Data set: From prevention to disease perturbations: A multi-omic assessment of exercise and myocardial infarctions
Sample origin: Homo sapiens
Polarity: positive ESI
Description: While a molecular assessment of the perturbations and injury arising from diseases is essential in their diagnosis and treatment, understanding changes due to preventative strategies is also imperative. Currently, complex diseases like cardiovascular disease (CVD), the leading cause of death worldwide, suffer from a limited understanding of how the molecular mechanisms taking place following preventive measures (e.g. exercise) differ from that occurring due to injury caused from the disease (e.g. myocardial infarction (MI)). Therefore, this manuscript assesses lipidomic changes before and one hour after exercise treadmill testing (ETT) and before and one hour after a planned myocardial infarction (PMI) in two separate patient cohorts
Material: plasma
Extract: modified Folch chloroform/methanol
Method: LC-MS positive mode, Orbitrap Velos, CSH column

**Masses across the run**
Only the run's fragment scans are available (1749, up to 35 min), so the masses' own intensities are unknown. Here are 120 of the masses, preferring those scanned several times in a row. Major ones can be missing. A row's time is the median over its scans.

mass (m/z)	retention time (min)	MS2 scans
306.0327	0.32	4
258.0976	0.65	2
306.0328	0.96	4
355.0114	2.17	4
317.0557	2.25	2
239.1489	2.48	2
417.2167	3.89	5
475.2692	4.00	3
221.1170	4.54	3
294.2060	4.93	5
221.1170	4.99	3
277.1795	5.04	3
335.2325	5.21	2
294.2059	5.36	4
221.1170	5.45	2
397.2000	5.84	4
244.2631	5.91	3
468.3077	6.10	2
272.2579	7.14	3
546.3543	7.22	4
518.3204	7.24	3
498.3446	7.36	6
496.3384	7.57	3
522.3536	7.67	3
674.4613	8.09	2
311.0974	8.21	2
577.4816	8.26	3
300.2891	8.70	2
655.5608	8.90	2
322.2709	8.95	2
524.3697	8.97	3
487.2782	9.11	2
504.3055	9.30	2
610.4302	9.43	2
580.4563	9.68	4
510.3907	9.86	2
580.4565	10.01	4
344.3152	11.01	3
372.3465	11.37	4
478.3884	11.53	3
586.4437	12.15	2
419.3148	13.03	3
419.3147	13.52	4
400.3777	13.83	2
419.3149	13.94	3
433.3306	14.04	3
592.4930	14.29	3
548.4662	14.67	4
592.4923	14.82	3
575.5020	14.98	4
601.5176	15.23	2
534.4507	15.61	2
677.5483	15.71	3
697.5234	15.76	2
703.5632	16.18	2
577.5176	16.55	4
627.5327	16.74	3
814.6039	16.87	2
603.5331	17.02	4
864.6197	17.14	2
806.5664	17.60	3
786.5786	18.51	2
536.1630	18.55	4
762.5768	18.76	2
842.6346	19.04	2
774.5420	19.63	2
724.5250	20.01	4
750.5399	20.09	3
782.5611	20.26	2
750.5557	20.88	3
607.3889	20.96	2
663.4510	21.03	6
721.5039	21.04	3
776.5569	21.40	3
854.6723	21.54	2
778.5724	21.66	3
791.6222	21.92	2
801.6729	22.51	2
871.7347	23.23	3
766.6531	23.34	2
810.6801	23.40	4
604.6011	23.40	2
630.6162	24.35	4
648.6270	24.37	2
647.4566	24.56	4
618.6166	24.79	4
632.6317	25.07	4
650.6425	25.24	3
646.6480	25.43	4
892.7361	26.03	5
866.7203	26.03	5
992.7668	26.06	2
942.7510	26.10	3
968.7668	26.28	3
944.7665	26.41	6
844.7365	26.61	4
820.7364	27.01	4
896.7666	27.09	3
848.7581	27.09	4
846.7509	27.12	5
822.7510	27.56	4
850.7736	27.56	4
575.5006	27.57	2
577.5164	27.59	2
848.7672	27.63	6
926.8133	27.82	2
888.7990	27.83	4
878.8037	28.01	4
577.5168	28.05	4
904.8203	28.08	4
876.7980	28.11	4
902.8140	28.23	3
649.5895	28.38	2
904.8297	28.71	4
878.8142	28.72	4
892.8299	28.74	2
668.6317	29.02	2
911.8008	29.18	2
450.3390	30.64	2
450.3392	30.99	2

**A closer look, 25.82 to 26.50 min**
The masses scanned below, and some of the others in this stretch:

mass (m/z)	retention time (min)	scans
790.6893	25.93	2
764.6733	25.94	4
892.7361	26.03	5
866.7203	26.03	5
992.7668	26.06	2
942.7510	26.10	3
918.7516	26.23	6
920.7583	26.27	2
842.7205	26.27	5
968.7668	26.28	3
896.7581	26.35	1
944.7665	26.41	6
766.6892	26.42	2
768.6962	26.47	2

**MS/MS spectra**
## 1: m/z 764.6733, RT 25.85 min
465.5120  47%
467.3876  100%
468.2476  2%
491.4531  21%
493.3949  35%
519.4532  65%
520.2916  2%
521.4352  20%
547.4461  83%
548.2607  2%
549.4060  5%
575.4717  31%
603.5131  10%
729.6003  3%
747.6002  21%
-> Composition C47H90NO6+; not identified further. A better scan would help confirm this. Some main peaks are unassigned, so the spectrum may be mixed.

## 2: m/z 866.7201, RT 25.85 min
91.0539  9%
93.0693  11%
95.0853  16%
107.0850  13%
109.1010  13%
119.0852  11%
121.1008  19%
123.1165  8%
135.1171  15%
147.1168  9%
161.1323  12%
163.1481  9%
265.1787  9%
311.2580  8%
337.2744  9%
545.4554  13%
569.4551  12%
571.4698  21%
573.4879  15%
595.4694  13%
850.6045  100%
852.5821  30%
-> Level 3: TG 52:7 | C55H92O6 | [M+NH4]+.
Annotated peaks:
  595.4694 C39H63O4+
  573.4879 C37H65O4+
  571.4698 C37H63O4+
  569.4551 C37H61O4+
  545.4554 C35H61O4+
  337.2744 C21H37O3+
  311.2580 C19H35O3+
  265.1787 C16H25O3+
  163.1481 C12H19+
  161.1323 C12H17+
  147.1168 C11H15+
  135.1171 C10H15+
  123.1165 C9H15+
  121.1008 C9H13+
  119.0852 C9H11+
  109.1010 C8H13+
  107.0850 C8H11+
  95.0853 C7H11+
  93.0693 C7H9+
  91.0539 C7H7+

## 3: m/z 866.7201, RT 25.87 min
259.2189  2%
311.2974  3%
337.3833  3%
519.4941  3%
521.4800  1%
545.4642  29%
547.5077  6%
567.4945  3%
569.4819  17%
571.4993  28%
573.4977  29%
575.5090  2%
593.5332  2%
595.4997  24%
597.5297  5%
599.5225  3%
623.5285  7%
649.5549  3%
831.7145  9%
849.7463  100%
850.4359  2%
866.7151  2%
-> Tentative composition C55H96NO6+.

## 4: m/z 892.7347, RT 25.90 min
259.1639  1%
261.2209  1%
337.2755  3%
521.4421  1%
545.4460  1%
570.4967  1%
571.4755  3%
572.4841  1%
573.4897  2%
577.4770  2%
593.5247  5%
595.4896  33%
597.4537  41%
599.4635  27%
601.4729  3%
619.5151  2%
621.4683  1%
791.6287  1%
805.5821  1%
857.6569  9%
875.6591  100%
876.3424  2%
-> Composition C57H98NO6+; not identified further. A better scan would help confirm this.

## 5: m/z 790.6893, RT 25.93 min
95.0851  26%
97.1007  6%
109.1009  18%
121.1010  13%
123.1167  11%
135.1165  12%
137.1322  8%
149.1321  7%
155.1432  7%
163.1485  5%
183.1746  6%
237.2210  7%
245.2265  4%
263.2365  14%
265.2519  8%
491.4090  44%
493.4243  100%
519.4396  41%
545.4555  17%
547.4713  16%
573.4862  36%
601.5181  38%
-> [M+NH4]+ of TG 46:3, C49H88O6 (rule-based lipid annotation).
Annotated peaks:
  601.5181 C39H69O4+
  573.4862 C37H65O4+
  547.4713 C35H63O4+
  545.4555 C35H61O4+
  519.4396 C33H59O4+
  493.4243 C31H57O4+
  491.4090 C31H55O4+
  265.2519 C18H33O+
  263.2365 C18H31O+
  245.2265 C18H29+
  237.2210 C16H29O+
  183.1746 C12H23O+
  163.1485 C12H19+
  155.1432 C10H19O+
  149.1321 C11H17+
  137.1322 C10H17+
  135.1165 C10H15+
  123.1167 C9H15+
  121.1010 C9H13+
  109.1009 C8H13+
  97.1007 C7H13+
  95.0851 C7H11+

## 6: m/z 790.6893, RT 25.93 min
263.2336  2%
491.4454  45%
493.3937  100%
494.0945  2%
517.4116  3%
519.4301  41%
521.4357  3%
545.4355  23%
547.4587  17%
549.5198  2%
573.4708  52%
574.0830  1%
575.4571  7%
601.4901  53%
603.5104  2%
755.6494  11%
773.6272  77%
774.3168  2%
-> Composition C49H92NO6+; not identified further. Some main peaks are unassigned, so the spectrum may be mixed.

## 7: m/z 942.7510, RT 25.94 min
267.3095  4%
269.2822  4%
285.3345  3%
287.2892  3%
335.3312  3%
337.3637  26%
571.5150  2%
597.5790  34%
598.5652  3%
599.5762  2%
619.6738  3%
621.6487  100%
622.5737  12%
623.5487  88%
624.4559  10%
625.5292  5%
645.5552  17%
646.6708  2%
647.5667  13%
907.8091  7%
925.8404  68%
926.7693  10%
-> Tentative composition C61H100NO6+.

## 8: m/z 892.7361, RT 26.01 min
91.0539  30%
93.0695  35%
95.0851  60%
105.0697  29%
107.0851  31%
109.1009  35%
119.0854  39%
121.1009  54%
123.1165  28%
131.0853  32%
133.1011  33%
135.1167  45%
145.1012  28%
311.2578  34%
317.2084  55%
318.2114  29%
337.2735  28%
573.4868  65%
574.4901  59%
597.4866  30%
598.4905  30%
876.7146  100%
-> Lipid: TG 54:8 (C57H94O6, [M+NH4]+).
Annotated peaks:
  597.4866 C39H65O4+
  573.4868 C37H65O4+
  337.2735 C21H37O3+
  311.2578 C19H35O3+
  145.1012 C11H13+
  135.1167 C10H15+
  133.1011 C10H13+
  131.0853 C10H11+
  123.1165 C9H15+
  121.1009 C9H13+
  119.0854 C9H11+
  109.1009 C8H13+
  107.0851 C8H11+
  105.0697 C8H9+
  95.0851 C7H11+
  93.0695 C7H9+
  91.0539 C7H7+

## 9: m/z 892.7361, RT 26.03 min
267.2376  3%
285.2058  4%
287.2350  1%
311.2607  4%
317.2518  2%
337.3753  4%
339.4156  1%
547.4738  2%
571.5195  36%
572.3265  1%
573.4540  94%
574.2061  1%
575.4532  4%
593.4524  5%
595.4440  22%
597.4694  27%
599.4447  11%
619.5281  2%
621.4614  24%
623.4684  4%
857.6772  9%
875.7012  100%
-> Tentative composition C57H98NO6+.

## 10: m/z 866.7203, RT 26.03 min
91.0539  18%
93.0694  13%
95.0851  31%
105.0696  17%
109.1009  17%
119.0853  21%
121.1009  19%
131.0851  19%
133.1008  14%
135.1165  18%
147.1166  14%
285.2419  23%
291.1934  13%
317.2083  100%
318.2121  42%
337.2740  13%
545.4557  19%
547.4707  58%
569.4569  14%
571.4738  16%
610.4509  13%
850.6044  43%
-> Composition C55H96NO6+; not identified further.
Annotated peaks:
  569.4569 C37H61O4+
  547.4707 C35H63O4+
  545.4557 C35H61O4+
  337.2740 C21H37O3+
  285.2419 C17H33O3+
  147.1166 C11H15+
  135.1165 C10H15+
  133.1008 C10H13+
  131.0851 C10H11+
  121.1009 C9H13+
  119.0853 C9H11+
  109.1009 C8H13+
  105.0696 C8H9+
  95.0851 C7H11+
  93.0694 C7H9+
  91.0539 C7H7+

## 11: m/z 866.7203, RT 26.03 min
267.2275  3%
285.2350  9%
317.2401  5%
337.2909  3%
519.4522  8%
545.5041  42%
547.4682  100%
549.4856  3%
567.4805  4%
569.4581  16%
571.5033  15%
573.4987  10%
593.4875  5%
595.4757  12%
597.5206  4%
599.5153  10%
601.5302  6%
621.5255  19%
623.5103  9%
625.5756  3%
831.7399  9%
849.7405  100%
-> Tentative composition C55H96NO6+.

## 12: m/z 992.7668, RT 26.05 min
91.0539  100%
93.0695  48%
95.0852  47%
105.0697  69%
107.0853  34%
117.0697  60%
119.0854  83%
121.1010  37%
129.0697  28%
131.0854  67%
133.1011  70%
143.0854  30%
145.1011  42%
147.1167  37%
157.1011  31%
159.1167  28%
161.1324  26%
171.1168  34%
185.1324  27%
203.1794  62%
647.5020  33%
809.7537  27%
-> triacylglycerol; TG 62:14; C65H98O6; [M+NH4]+.
Annotated peaks:
  809.7537 C58H97O+
  647.5020 C43H67O4+
  203.1794 C15H23+
  185.1324 C14H17+
  171.1168 C13H15+
  161.1324 C12H17+
  159.1167 C12H15+
  157.1011 C12H13+
  147.1167 C11H15+
  145.1011 C11H13+
  143.0854 C11H11+
  133.1011 C10H13+
  131.0854 C10H11+
  129.0697 C10H9+
  121.1010 C9H13+
  119.0854 C9H11+
  117.0697 C9H9+
  107.0853 C8H11+
  105.0697 C8H9+
  95.0852 C7H11+
  93.0695 C7H9+
  91.0539 C7H7+

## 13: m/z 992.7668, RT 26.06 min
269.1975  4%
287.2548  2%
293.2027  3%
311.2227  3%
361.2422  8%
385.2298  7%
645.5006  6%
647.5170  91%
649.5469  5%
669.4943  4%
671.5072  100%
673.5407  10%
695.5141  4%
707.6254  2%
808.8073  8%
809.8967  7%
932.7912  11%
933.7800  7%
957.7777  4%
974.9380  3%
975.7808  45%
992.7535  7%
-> Tentative composition C65H102NO6+.
Annotated peaks:
  673.5407 C42H73O6+
  671.5072 C48H65NO+•
  647.5170 C47H67O+
  645.5006 C47H65O+

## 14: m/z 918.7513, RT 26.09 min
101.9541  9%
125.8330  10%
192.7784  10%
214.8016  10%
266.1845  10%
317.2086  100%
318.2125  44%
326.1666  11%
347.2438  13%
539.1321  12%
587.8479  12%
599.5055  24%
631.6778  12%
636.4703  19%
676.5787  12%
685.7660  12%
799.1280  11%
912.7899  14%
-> Composition C59H100NO6+; not identified further.

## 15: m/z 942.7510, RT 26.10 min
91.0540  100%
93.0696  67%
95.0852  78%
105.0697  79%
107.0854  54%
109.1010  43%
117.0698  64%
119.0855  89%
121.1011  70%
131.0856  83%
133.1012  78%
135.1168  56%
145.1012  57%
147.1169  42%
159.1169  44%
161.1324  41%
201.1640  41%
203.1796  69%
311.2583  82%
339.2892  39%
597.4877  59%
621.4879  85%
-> Likely formula C61H96O6 ([M+NH4]+, ion C61H100NO6+). Likely class: Glycerolipids.
Annotated peaks:
  621.4879 C41H65O4+
  597.4877 C39H65O4+
  339.2892 C21H39O3+
  311.2583 C19H35O3+
  203.1796 C15H23+
  201.1640 C15H21+
  161.1324 C12H17+
  159.1169 C12H15+
  147.1169 C11H15+
  145.1012 C11H13+
  135.1168 C10H15+
  133.1012 C10H13+
  131.0856 C10H11+
  121.1011 C9H13+
  119.0855 C9H11+
  117.0698 C9H9+
  109.1010 C8H13+
  107.0854 C8H11+
  105.0697 C8H9+
  95.0852 C7H11+
  93.0696 C7H9+
  91.0540 C7H7+

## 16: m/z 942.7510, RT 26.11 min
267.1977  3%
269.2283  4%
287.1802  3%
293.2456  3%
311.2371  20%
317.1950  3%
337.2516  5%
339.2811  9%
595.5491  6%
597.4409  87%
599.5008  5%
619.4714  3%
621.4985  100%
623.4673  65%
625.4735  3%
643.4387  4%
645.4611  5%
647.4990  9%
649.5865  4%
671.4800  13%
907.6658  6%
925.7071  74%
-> Tentative composition C61H100NO6+.

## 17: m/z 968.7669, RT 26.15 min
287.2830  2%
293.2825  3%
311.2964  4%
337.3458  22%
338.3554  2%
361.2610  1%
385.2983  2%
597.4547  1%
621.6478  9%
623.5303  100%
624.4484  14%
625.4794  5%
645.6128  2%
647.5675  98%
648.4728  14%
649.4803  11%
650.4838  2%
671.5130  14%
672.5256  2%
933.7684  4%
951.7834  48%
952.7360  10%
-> Tentative composition C63H102NO6+.

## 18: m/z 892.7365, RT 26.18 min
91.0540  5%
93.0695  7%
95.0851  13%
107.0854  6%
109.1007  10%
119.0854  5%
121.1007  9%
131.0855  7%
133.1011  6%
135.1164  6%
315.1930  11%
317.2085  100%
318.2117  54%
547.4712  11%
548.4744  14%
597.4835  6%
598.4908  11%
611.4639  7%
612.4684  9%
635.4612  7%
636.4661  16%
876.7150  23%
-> Composition C57H98NO6+; not identified further. A better scan would help confirm this.

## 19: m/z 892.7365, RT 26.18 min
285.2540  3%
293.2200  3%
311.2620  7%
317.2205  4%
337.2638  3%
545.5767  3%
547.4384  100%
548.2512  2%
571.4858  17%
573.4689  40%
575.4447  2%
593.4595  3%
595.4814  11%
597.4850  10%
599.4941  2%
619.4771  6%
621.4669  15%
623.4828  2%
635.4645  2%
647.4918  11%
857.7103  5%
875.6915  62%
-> Composition C57H98NO6+; not identified further. A better scan would help confirm this.
Annotated peaks:
  647.4918 C42H65NO4+•
  597.4850 C39H65O4+
  595.4814 C35H65NO6+•
  571.4858 C41H63O+
  547.4384 C37H57NO2+•

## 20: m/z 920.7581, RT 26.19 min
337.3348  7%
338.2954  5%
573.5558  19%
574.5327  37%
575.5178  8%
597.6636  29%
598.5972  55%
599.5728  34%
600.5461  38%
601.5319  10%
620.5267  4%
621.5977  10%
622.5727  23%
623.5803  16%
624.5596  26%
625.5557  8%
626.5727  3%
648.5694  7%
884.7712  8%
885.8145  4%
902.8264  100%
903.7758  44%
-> Tentative composition C59H100NO6+. What was isolated is the M+2 isotope of that ion.

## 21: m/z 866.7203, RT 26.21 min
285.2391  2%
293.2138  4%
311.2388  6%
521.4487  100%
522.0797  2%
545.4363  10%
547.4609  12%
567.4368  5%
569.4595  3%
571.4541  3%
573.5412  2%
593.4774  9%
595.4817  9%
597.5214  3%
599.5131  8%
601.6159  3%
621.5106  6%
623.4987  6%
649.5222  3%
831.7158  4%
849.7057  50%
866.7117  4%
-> Composition C55H96NO6+; not identified further.

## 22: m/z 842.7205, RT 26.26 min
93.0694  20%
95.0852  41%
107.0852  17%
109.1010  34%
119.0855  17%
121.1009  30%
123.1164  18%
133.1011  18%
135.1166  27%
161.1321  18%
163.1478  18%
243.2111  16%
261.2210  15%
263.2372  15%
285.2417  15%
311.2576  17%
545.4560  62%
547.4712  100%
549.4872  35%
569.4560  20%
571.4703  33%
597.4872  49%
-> triacylglycerol; TG 50:5; C53H92O6; [M+NH4]+.
Annotated peaks:
  597.4872 C39H65O4+
  571.4703 C37H63O4+
  569.4560 C37H61O4+
  549.4872 C35H65O4+
  547.4712 C35H63O4+
  545.4560 C35H61O4+
  311.2576 C19H35O3+
  285.2417 C17H33O3+
  263.2372 C18H31O+
  261.2210 C18H29O+
  243.2111 C18H27+
  163.1478 C12H19+
  161.1321 C12H17+
  135.1166 C10H15+
  133.1011 C10H13+
  123.1164 C9H15+
  121.1009 C9H13+
  119.0855 C9H11+
  109.1010 C8H13+
  107.0852 C8H11+
  95.0852 C7H11+
  93.0694 C7H9+

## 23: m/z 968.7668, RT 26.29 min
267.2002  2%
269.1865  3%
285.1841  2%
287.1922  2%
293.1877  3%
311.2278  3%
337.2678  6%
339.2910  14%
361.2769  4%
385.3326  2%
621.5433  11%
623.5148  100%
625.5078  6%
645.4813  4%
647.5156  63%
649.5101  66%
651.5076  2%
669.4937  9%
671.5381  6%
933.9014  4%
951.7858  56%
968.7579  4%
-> Tentative composition C63H102NO6+.

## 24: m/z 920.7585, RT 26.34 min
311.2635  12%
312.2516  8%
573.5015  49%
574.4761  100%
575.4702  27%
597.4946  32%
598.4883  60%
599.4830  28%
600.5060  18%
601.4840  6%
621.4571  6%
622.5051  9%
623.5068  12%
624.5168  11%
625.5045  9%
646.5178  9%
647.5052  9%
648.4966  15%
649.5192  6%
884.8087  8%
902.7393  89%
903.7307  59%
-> Tentative composition C59H100NO6+. What was isolated is the M+2 isotope of that ion.

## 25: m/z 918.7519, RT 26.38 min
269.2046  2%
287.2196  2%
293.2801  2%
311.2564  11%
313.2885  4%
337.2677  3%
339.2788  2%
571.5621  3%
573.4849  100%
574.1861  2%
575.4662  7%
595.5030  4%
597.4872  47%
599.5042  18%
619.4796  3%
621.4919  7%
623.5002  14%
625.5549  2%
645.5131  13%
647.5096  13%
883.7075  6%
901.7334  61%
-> Tentative composition C59H100NO6+.

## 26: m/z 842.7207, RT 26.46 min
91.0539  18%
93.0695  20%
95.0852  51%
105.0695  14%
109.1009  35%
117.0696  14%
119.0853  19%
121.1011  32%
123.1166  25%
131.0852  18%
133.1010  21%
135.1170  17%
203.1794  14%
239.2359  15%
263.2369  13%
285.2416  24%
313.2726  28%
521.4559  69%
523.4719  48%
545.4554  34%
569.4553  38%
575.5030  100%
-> Lipid: TG 50:5 (C53H92O6, [M+NH4]+).
Annotated peaks:
  575.5030 C37H67O4+
  569.4553 C37H61O4+
  545.4554 C35H61O4+
  523.4719 C33H63O4+
  521.4559 C33H61O4+
  313.2726 C19H37O3+
  285.2416 C17H33O3+
  263.2369 C18H31O+
  239.2359 C16H31O+
  203.1794 C15H23+
  135.1170 C10H15+
  133.1010 C10H13+
  131.0852 C10H11+
  123.1166 C9H15+
  121.1011 C9H13+
  119.0853 C9H11+
  117.0696 C9H9+
  109.1009 C8H13+
  105.0695 C8H9+
  95.0852 C7H11+
  93.0695 C7H9+
  91.0539 C7H7+

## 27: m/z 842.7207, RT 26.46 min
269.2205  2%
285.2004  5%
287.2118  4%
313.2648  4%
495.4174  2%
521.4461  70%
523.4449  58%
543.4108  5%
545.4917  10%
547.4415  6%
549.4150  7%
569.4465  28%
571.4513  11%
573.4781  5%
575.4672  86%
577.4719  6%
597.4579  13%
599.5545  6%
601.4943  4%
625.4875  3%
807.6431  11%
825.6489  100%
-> Tentative composition C53H96NO6+. Some main peaks are unassigned, so the spectrum may be mixed.

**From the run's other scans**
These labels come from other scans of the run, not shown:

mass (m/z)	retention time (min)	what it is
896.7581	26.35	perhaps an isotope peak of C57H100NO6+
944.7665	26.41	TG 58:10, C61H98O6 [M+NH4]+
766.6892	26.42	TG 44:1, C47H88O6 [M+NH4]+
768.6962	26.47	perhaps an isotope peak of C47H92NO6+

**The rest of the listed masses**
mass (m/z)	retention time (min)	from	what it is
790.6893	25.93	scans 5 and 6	TG 46:3, C49H88O6 [M+NH4]+
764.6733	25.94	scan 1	probably C47H90NO6+ (the spectrum may be mixed)
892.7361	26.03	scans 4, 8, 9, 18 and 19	TG 54:8, C57H94O6 [M+NH4]+
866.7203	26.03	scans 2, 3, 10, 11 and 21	TG 52:7, C55H92O6 [M+NH4]+
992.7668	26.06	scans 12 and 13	TG 62:14, C65H98O6 [M+NH4]+
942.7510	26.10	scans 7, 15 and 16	probably C61H96O6 [M+NH4]+
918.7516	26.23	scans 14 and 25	probably C59H100NO6+
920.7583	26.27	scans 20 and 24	perhaps an isotope peak of C59H100NO6+
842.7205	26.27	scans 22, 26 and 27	TG 50:5, C53H92O6 [M+NH4]+
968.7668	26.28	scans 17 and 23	tentatively C63H102NO6+